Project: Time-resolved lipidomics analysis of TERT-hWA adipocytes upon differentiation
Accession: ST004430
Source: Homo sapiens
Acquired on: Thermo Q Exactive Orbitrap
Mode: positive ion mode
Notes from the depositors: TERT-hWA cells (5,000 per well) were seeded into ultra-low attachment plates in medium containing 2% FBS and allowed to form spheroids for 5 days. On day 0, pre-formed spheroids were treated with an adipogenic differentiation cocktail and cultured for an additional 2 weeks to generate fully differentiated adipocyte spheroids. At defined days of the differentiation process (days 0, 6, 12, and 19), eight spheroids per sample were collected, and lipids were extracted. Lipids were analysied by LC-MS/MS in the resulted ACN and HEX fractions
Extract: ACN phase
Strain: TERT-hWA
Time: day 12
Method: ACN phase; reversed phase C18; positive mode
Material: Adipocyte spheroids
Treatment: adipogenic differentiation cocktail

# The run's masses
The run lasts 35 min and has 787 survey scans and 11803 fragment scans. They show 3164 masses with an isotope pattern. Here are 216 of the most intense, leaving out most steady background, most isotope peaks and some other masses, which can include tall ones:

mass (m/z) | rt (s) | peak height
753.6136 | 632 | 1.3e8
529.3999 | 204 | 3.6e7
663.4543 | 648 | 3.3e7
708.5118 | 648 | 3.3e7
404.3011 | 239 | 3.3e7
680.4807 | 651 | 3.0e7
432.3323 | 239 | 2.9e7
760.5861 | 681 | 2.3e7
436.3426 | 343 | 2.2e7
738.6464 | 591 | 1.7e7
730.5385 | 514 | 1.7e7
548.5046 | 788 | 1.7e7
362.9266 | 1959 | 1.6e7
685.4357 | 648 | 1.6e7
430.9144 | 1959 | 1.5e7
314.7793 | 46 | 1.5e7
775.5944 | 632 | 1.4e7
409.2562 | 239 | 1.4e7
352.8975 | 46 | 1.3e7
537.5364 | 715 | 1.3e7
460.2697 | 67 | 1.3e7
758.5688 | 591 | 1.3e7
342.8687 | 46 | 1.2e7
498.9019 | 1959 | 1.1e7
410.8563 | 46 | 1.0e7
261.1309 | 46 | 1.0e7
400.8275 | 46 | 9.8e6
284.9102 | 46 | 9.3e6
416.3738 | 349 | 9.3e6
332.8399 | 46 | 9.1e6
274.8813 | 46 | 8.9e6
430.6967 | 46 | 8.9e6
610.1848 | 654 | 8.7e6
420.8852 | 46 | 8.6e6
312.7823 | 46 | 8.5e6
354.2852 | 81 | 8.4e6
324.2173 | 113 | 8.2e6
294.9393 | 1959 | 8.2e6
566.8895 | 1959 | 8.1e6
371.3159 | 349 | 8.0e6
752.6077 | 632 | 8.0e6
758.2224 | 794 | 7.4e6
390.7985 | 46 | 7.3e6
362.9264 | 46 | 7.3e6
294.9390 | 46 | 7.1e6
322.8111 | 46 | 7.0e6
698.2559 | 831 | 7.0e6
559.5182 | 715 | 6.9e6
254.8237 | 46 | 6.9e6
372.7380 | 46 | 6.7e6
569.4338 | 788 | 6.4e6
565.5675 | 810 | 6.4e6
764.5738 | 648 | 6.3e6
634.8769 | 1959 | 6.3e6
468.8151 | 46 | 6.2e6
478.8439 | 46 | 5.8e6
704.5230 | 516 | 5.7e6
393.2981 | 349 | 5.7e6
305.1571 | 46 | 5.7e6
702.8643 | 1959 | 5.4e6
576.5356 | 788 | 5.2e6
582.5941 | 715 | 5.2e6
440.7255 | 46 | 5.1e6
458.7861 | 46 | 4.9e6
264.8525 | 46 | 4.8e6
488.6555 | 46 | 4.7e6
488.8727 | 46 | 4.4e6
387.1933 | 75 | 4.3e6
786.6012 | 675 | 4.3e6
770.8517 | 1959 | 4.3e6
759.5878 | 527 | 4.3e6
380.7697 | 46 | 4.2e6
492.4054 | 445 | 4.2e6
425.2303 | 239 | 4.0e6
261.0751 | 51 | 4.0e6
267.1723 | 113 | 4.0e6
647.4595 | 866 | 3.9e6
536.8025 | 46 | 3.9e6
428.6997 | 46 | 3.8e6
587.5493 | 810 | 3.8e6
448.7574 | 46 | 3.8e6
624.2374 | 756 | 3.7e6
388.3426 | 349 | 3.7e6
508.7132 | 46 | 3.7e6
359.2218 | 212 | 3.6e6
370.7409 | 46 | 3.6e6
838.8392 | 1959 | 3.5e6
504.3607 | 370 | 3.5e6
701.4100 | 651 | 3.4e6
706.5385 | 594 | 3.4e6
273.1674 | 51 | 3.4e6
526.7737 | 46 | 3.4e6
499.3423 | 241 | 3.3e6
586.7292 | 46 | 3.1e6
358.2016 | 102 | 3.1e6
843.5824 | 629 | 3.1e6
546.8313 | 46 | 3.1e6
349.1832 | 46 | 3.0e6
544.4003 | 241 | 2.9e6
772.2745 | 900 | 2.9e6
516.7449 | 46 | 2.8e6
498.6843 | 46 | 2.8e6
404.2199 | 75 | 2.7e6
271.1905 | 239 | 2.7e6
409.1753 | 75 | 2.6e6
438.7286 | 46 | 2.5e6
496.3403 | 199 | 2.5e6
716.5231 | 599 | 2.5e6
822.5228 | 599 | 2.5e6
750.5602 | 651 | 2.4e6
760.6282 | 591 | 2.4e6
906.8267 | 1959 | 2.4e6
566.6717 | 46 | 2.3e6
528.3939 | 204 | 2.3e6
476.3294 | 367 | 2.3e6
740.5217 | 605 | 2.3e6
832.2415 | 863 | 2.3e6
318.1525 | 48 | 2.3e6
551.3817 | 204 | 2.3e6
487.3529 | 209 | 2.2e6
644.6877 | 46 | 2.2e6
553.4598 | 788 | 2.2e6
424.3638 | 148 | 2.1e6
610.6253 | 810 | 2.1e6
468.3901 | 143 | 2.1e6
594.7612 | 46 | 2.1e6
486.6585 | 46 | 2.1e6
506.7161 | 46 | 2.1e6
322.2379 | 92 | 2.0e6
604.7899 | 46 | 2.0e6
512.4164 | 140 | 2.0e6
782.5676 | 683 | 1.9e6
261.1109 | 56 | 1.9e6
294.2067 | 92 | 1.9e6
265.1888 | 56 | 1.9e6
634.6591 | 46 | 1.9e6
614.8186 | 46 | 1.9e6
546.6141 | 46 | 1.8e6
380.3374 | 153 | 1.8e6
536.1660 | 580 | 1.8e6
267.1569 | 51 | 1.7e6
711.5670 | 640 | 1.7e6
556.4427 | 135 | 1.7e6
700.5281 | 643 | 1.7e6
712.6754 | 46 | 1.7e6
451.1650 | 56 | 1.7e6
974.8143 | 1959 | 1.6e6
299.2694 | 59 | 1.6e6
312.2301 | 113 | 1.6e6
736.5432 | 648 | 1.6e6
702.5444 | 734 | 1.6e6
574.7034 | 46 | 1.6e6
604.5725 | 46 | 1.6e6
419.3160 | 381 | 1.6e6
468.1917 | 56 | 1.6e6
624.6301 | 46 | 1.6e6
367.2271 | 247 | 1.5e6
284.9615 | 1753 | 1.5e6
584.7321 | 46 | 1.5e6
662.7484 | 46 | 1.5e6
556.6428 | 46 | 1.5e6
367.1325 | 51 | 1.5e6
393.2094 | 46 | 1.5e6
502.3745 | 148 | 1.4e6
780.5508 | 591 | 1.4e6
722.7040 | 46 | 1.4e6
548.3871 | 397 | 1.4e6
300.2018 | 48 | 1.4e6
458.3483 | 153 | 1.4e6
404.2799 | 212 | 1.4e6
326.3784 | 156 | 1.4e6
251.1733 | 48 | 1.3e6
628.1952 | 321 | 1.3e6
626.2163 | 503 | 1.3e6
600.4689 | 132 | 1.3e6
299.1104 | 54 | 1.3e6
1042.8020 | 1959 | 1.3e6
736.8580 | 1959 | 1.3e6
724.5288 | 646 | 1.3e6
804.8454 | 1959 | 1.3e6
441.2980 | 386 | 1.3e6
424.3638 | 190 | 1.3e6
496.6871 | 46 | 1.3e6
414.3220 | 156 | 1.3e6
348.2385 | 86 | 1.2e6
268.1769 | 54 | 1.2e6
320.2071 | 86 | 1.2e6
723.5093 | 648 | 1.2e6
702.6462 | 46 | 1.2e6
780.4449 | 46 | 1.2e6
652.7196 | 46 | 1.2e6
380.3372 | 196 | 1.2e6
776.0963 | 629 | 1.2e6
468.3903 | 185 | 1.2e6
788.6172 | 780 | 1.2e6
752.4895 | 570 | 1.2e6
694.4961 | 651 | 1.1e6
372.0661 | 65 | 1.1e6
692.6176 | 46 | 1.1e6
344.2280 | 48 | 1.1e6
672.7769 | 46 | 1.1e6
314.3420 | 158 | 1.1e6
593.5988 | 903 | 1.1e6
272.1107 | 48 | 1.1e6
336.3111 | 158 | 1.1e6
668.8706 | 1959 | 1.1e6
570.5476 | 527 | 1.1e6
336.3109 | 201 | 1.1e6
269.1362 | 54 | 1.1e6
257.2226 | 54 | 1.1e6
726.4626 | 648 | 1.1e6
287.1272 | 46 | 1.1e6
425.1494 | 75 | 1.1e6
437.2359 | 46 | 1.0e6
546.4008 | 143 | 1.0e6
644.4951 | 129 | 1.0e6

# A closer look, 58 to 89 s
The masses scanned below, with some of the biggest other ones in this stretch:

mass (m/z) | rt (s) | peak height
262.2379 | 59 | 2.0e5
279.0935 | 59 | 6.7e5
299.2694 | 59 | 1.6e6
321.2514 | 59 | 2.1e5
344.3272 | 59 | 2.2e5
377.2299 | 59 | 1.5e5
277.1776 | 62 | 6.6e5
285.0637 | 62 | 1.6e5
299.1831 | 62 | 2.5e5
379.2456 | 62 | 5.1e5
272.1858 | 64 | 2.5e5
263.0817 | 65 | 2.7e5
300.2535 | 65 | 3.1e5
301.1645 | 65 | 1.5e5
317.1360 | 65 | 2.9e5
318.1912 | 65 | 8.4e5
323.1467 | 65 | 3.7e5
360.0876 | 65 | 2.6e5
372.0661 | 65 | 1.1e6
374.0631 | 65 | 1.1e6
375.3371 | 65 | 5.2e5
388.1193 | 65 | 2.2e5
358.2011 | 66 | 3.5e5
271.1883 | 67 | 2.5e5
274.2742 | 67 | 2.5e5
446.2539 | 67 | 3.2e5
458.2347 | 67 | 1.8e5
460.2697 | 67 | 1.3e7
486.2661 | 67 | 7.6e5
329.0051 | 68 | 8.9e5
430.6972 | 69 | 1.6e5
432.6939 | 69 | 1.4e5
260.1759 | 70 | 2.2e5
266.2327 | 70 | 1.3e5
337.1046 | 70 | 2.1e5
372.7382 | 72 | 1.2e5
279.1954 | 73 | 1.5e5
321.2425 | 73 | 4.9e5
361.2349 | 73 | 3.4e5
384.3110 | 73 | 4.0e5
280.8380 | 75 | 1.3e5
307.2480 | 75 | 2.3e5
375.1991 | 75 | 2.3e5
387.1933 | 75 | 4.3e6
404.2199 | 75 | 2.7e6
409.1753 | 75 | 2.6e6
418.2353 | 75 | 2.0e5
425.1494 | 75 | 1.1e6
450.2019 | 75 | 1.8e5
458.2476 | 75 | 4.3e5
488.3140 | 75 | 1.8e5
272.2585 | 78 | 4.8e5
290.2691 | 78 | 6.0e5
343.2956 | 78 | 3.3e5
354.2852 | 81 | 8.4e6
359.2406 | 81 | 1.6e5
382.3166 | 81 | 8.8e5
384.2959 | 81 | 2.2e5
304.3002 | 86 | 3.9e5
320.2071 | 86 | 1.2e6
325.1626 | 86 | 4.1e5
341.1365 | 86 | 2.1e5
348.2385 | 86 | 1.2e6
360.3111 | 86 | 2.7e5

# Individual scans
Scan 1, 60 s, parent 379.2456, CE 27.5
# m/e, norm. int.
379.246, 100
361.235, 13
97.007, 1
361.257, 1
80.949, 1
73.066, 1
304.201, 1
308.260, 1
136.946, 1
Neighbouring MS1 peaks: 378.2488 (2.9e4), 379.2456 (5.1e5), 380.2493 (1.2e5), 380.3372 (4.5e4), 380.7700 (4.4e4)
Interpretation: C20H36NaO5+; most likely C20H36O5 as [M+Na]+. No structure assigned.
Possible structures for C20H36O5 [M+Na]+ (probability): 13,14-dihydro Prostaglandin E1, CCCCCC(O)CCC1C(O)CC(=O)C1CCCCCCC(=O)O: 32%; CCCCCCCC(O)C1C(O)CC(=O)C1CCCCCCC(=O)O: 4%; CCCCC(O)CCCC1C(O)CC(=O)C1CCCCCCC(=O)O: 3%; something else: 61%
Annotated peaks: 379.246 precursor; 361.235 C20H34NaO4+ (loss of H2O); 73.066 C4H9O+

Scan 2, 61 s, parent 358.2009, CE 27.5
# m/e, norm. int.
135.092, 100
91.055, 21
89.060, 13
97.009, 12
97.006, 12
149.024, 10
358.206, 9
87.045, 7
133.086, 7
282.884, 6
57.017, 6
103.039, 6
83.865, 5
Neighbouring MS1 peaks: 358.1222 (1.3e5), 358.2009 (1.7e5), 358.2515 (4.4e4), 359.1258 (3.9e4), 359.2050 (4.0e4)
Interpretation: Tentative composition C21H28NO4+. This scan alone may not settle the call. The spectrum may be mixed.

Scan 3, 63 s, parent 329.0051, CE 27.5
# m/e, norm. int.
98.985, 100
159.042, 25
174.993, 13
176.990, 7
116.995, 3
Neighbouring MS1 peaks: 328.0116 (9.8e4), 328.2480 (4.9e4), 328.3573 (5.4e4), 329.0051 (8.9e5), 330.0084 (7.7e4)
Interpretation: Tentative composition C9H19Cl3O4P+. What was isolated is the M+2 isotope of that ion.

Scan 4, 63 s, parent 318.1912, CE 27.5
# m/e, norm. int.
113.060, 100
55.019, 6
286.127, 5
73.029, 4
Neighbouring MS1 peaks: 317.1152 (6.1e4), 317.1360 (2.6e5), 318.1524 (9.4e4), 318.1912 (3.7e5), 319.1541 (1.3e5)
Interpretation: C15H28NO6+; most likely C15H24O6 as [M+NH4]+. No structure assigned.
Possible structures for C15H24O6 [M+NH4]+ (probability): 2-[2-(2-prop-2-enoyloxypropoxy)propoxy]propyl prop-2-enoate, C=CC(=O)OCC(C)OCC(C)OCC(C)OC(=O)C=C: 40%; C=CC(=O)OCC(C)OCC(C)OC(C)COC(=O)C=C: 13%; C=CC(=O)OC(C)COCC(C)OCC(C)OC(=O)C=C: 8%; C=CC(=O)OCC(C)OC(C)COCC(C)OC(=O)C=C: 3%; 3-[3-(3-prop-2-enoyloxypropoxy)propoxy]propyl prop-2-enoate, C=CC(=O)OCCCOCCCOCCCOC(=O)C=C: 3%; something else: 33%
Annotated peaks: 113.060 C6H9O2+; 55.019 C3H3O+

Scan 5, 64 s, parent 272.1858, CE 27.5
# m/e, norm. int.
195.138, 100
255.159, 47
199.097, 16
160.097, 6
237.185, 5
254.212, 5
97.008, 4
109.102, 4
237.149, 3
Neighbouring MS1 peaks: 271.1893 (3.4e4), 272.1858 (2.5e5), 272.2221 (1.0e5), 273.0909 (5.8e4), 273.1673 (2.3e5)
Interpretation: Ion formula C14H26NO4+; adduct and structure open.
Annotated peaks: 255.159 C14H23O4+ (loss of NH3); 199.097 C10H15O4+ (loss of C4H11N); 195.138 C12H19O2+ (loss of C2H7NO2); 160.097 C7H14NO3+

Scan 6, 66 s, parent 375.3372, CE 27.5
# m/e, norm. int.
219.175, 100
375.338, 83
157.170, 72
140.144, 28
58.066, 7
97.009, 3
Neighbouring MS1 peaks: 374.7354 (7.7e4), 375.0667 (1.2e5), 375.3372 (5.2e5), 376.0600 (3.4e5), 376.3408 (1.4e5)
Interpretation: C24H43N2O+; most likely C24H42N2O as [M+H]+. No structure assigned. Likely class: Benzene and substituted derivatives.
Possible structures for C24H42N2O [M+H]+ (probability): CC1(C)CC(NCc2cc(C(C)(C)C)c(O)c(C(C)(C)C)c2)CC(C)(C)N1: 48%; CC1(C)CC(NCc2cc(C(C)(C)C)cc(C(C)(C)C)c2O)CC(C)(C)N1: 11%; something else: 41%
Annotated peaks: 375.338 precursor; 219.175 C15H23O+; 157.170 C9H21N2+; 140.144 C9H18N+; 58.066 C3H8N+

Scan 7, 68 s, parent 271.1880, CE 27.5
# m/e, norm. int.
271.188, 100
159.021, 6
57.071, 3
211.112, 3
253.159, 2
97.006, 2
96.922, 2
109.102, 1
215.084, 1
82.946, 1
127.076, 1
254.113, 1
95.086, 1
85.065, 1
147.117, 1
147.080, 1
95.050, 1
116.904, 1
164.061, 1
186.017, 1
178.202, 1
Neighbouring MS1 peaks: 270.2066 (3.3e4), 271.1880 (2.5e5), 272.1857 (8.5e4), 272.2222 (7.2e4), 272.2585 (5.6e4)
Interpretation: Tentative composition C13H28NaO4+. This ion alone may not settle the call.

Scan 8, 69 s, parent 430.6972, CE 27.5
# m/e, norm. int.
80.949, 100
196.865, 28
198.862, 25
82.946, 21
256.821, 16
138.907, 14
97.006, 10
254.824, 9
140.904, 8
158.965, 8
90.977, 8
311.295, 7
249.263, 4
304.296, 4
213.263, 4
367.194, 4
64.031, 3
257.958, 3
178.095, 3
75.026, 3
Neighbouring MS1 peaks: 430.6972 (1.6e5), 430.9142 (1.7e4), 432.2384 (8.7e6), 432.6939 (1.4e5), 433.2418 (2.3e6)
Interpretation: Reads as inorganic or metal-containing ion.

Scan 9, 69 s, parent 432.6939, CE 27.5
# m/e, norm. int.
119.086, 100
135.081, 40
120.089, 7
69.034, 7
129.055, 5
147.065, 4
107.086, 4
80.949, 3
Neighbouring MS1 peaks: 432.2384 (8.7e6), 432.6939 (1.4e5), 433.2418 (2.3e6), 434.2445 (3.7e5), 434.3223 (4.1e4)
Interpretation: Reads as inorganic or metal-containing ion. This scan alone may not settle the call. The spectrum may be mixed.

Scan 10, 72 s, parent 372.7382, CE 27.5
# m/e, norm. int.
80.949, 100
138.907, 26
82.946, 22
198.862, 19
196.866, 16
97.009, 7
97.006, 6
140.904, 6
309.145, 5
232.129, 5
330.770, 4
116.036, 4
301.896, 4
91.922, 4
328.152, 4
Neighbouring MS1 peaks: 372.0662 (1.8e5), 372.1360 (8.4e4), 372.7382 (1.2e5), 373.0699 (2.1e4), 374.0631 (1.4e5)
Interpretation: Reads as inorganic or metal-containing ion.

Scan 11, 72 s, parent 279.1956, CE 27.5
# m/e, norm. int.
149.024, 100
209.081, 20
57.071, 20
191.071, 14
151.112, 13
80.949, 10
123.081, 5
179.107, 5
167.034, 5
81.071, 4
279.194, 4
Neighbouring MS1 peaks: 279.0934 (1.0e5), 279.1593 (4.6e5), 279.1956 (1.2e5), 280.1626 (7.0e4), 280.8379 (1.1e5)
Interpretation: Ion formula C17H27O3+; adduct and structure open. The spectrum may be mixed.

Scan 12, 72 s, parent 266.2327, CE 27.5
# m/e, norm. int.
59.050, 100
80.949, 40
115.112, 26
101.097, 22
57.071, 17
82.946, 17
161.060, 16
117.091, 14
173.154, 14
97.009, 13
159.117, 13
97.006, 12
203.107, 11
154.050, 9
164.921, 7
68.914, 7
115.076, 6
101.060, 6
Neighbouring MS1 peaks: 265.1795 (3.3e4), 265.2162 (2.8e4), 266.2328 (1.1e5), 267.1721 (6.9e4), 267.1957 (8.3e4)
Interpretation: C13H32NO4+; most likely C13H28O4 as [M+NH4]+. No structure assigned. Likely class: Organooxygen compounds.
Possible structures for C13H28O4 [M+NH4]+ (probability): Tri(propylene glycol) butyl ether, CCCCOCC(C)OCC(C)OCC(C)O: 16%; 3-[3-(3-butoxypropoxy)propoxy]propan-1-ol, CCCCOCCCOCCCOCCCO: 14%; 2-[2-(2-butoxypropoxy)propoxy]propan-1-ol, CCCCOC(C)COC(C)COC(C)CO: 3%; something else: 67%
Annotated peaks: 173.154 C10H21O2+; 117.091 C6H13O2+; 115.112 C7H15O+; 115.076 C6H11O2+; 101.097 C6H13O+; 101.060 C5H9O2+; 59.050 C3H7O+; 57.071 C4H9+

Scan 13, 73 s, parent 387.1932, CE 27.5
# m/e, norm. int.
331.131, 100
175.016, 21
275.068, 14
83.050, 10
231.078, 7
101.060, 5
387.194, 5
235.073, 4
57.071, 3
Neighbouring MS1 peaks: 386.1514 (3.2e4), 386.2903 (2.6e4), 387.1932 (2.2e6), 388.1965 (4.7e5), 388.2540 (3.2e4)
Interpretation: Tentative composition C21H27N2O5+.

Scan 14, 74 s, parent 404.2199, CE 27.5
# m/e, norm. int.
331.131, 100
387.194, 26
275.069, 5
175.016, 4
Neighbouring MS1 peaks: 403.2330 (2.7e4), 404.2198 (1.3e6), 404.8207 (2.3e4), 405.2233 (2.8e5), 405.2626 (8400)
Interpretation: Appears at about the same time as scan 13, and together they fit one molecule, C21H26N2O5, as [M+H]+ there and [M+NH4]+ here. From this scan alone: Reads as metal adduct ion.

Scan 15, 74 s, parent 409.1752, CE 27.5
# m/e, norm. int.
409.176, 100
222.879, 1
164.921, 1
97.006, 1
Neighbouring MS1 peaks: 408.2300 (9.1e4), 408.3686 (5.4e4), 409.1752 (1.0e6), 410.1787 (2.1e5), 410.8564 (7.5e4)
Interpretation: Comes out with scan 13, and together they fit one molecule, C21H26N2O5, as [M+H]+ there and [M+Na]+ here. So this ion is probably C21H26N2NaO5+.

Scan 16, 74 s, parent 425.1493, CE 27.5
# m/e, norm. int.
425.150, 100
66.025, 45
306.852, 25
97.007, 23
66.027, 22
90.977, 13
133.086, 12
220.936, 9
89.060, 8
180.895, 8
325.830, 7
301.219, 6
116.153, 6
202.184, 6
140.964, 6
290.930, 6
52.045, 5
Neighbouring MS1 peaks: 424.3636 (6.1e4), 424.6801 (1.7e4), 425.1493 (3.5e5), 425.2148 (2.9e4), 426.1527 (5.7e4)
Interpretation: Comes out with scan 13, and the two masses fit one molecule, C21H26N2O5, as [M+H]+ there and [M+K]+ here. So this ion is probably C21H26KN2O5+.

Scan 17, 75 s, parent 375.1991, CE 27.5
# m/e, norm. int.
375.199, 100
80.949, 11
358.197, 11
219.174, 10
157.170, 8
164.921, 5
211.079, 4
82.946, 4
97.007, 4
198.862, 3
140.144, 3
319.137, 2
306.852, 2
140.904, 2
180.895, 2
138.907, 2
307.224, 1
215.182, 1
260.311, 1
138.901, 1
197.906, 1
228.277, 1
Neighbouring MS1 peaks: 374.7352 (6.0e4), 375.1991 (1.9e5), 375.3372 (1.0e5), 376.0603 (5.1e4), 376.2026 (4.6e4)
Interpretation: By mass alone: 157.170 C9H21N2+, 140.144 C9H18N+. No confident formula. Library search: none. The spectrum may be mixed.

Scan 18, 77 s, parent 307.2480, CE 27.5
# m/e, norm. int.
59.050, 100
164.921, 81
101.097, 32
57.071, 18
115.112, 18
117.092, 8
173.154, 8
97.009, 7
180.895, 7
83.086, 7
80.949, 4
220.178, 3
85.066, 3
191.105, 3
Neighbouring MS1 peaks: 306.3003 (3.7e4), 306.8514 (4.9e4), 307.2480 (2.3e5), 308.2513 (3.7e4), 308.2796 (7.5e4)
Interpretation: C16H35O5+; most likely C16H34O5 as [M+H]+. No structure assigned. Likely class: Organooxygen compounds.
Possible structures for C16H34O5 [M+H]+ (probability): CCCCOCC(C)OCC(C)OCC(C)OCC(C)O: 16%; 3-[3-[3-(3-butoxypropoxy)propoxy]propoxy]propan-1-ol, CCCCOCCCOCCCOCCCOCCCO: 15%; 2-[2-[2-(2-butoxypropoxy)propoxy]propoxy]propan-1-ol, CCCCOC(C)COC(C)COC(C)COC(C)CO: 4%; something else: 65%
Annotated peaks: 173.154 C10H21O2+; 117.092 C6H13O2+; 115.112 C7H15O+; 101.097 C6H13O+; 83.086 C6H11+; 59.050 C3H7O+; 57.071 C4H9+

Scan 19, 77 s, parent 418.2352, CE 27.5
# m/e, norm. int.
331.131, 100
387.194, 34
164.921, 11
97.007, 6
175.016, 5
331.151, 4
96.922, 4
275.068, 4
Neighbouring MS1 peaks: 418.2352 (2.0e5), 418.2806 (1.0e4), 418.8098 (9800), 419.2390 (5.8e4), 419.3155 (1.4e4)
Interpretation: Precursor loses CH5N to 387.194. Ranked ion formulas (unconfirmed): C20H37NO6P+ 0.39. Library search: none.

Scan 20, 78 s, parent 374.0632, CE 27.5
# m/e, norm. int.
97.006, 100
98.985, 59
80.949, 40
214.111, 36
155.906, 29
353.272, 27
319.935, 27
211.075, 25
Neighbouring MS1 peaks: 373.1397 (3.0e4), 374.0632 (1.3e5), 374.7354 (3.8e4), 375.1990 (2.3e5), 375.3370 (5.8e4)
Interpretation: Reads as inorganic or metal-containing ion. This scan alone may not settle the call.

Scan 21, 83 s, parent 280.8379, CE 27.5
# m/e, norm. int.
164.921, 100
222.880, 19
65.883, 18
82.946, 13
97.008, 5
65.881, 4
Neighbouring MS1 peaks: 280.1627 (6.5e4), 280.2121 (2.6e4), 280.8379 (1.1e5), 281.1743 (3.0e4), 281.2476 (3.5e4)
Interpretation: Reads as inorganic or metal-containing ion. The spectrum may be mixed.

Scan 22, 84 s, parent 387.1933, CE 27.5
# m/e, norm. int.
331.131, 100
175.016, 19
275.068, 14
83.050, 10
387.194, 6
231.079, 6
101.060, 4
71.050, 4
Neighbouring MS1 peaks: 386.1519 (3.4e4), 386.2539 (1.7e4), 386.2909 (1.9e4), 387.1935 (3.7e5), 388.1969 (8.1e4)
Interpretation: Tentative composition C21H27N2O5+. This scan alone may not settle the call.

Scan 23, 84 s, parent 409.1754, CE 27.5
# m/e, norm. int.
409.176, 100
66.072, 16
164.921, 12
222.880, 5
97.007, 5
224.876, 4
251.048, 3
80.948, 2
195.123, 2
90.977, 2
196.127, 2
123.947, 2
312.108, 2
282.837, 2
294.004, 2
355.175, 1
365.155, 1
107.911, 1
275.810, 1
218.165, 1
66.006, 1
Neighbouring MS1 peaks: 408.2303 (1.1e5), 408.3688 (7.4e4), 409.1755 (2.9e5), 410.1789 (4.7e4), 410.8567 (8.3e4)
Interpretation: Elutes with scan 13, and the two masses fit one molecule, C21H26N2O5, as [M+H]+ there and [M+Na]+ here. That would make the ion C21H26N2NaO5+.

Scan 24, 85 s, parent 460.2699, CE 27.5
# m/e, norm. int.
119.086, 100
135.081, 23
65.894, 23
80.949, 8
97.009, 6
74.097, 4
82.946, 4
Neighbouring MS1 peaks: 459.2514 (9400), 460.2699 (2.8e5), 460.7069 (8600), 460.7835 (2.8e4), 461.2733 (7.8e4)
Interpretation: Ranked ion formulas (unconfirmed): C26H38NO6+ 0.54. Assuming C26H38NO6+: assigned ions: 135.081 C9H11O+, 119.086 C9H11+. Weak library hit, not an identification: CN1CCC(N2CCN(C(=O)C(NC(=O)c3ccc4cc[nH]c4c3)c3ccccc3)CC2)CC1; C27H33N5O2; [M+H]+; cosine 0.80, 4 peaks.

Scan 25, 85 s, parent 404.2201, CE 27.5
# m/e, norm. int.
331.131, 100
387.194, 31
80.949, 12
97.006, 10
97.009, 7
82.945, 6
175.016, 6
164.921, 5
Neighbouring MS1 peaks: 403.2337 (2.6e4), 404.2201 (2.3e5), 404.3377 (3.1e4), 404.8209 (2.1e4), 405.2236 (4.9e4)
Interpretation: Comes out with scan 13, and together they fit one molecule, C21H26N2O5, as [M+H]+ there and [M+NH4]+ here. That would make the ion C21H30N3O5+.

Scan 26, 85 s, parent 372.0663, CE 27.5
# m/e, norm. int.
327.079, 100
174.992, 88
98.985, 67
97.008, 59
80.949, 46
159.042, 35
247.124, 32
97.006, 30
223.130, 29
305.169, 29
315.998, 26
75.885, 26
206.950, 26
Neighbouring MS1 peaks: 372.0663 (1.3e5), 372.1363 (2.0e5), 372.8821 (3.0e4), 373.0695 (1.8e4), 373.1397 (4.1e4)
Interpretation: Reads as inorganic or metal-containing ion. This scan alone may not settle the call. The spectrum may be mixed.

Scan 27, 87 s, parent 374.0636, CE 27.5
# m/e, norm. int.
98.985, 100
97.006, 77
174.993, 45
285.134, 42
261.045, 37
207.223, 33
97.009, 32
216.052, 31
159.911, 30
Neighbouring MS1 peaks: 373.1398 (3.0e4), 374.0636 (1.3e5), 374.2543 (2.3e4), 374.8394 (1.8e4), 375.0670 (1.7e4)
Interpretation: Reads as inorganic or metal-containing ion. This scan alone may not settle the call.

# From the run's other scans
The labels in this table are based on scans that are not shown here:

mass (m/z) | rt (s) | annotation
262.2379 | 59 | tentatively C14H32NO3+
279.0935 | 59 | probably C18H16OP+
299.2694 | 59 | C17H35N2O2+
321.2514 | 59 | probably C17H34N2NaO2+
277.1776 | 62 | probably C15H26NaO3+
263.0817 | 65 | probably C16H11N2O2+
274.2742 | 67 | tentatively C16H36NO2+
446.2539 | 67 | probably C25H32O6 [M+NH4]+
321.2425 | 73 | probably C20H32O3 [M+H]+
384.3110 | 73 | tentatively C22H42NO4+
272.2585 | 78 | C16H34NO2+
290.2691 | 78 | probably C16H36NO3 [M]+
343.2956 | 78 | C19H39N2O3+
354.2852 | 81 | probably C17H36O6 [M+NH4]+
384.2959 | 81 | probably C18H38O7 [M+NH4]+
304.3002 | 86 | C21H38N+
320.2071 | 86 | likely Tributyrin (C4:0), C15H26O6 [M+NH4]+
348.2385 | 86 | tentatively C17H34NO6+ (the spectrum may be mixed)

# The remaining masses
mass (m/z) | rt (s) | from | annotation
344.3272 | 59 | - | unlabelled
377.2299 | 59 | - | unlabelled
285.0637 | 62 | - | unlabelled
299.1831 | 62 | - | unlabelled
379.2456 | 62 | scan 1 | probably C20H36O5 [M+Na]+
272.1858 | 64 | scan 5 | C14H26NO4+
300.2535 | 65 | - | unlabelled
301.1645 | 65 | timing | probably [M+H]+ of the molecule that gives 318.1912 (C15H24O6)
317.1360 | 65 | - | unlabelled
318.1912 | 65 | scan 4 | probably C15H24O6 [M+NH4]+
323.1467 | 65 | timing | probably [M+Na]+ of the molecule that gives 318.1912 (C15H24O6)
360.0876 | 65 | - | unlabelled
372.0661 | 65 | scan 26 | probably an inorganic or metal-containing ion
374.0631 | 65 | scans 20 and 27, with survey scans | probably an isotope peak of 372.0661
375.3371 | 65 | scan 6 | probably C24H42N2O [M+H]+
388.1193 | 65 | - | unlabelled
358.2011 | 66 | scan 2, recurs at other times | tentatively C21H28NO4+ (the spectrum may be mixed) (perhaps background, or a peak's tail)
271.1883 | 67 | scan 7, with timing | probably [M+Na]+ of the molecule that gives 266.2327 (C13H28O4)
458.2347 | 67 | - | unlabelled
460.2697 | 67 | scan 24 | unlabelled
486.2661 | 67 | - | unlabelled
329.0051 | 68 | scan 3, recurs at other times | perhaps an isotope peak of C9H19Cl3O4P+ (perhaps background, or a peak's tail)
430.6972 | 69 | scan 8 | probably an inorganic or metal-containing ion
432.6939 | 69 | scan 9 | probably an inorganic or metal-containing ion
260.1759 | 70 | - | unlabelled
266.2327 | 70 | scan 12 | probably C13H28O4 [M+NH4]+
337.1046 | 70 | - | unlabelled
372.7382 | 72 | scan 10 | probably an inorganic or metal-containing ion
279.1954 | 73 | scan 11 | probably C17H27O3+ (the spectrum may be mixed)
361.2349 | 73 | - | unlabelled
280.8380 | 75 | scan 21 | probably an inorganic or metal-containing ion
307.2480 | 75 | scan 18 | probably C16H34O5 [M+H]+
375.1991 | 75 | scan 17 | unlabelled
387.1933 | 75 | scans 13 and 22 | tentatively C21H27N2O5+, which with 409.1753, 404.2199 and 425.1494 fits [M+H]+ of C21H26N2O5
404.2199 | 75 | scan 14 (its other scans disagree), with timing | probably [M+NH4]+ of the molecule that gives 387.1933 (tentatively C21H26N2O5)
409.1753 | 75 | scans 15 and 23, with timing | probably [M+Na]+ of the molecule that gives 387.1933 (tentatively C21H26N2O5)
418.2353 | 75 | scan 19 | unlabelled
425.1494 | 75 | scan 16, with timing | probably [M+K]+ of the molecule that gives 387.1933 (tentatively C21H26N2O5)
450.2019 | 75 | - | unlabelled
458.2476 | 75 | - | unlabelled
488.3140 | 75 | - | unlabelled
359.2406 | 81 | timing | probably [M+Na]+ of the molecule that gives 354.2852 (C17H36O6)
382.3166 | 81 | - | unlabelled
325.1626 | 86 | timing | probably [M+Na]+ of the molecule that gives 320.2071 (likely Tributyrin (C4:0))
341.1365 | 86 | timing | probably [M+K]+ of the molecule that gives 320.2071 (likely Tributyrin (C4:0))
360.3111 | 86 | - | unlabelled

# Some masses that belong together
- At 65 s, 3 masses probably come from one molecule, C15H24O6: 318.1912 [M+NH4]+, 301.1645 [M+H]+ and 323.1467 [M+Na]+.
- At 70 s, 2 masses probably come from one molecule, C13H28O4: 266.2327 [M+NH4]+ and 271.1883 [M+Na]+.
- At 75 s, 4 masses probably come from one molecule, C21H26N2O5: 387.1933 [M+H]+, 409.1753 [M+Na]+, 404.2199 [M+NH4]+ and 425.1494 [M+K]+.
- At 81 s, 2 masses probably come from one molecule, C17H36O6: 354.2852 [M+NH4]+ and 359.2406 [M+Na]+.
- At 86 s, 3 masses probably come from one molecule, likely Tributyrin (C4:0) (C15H26O6): 320.2071 [M+NH4]+, 325.1626 [M+Na]+ and 341.1365 [M+K]+.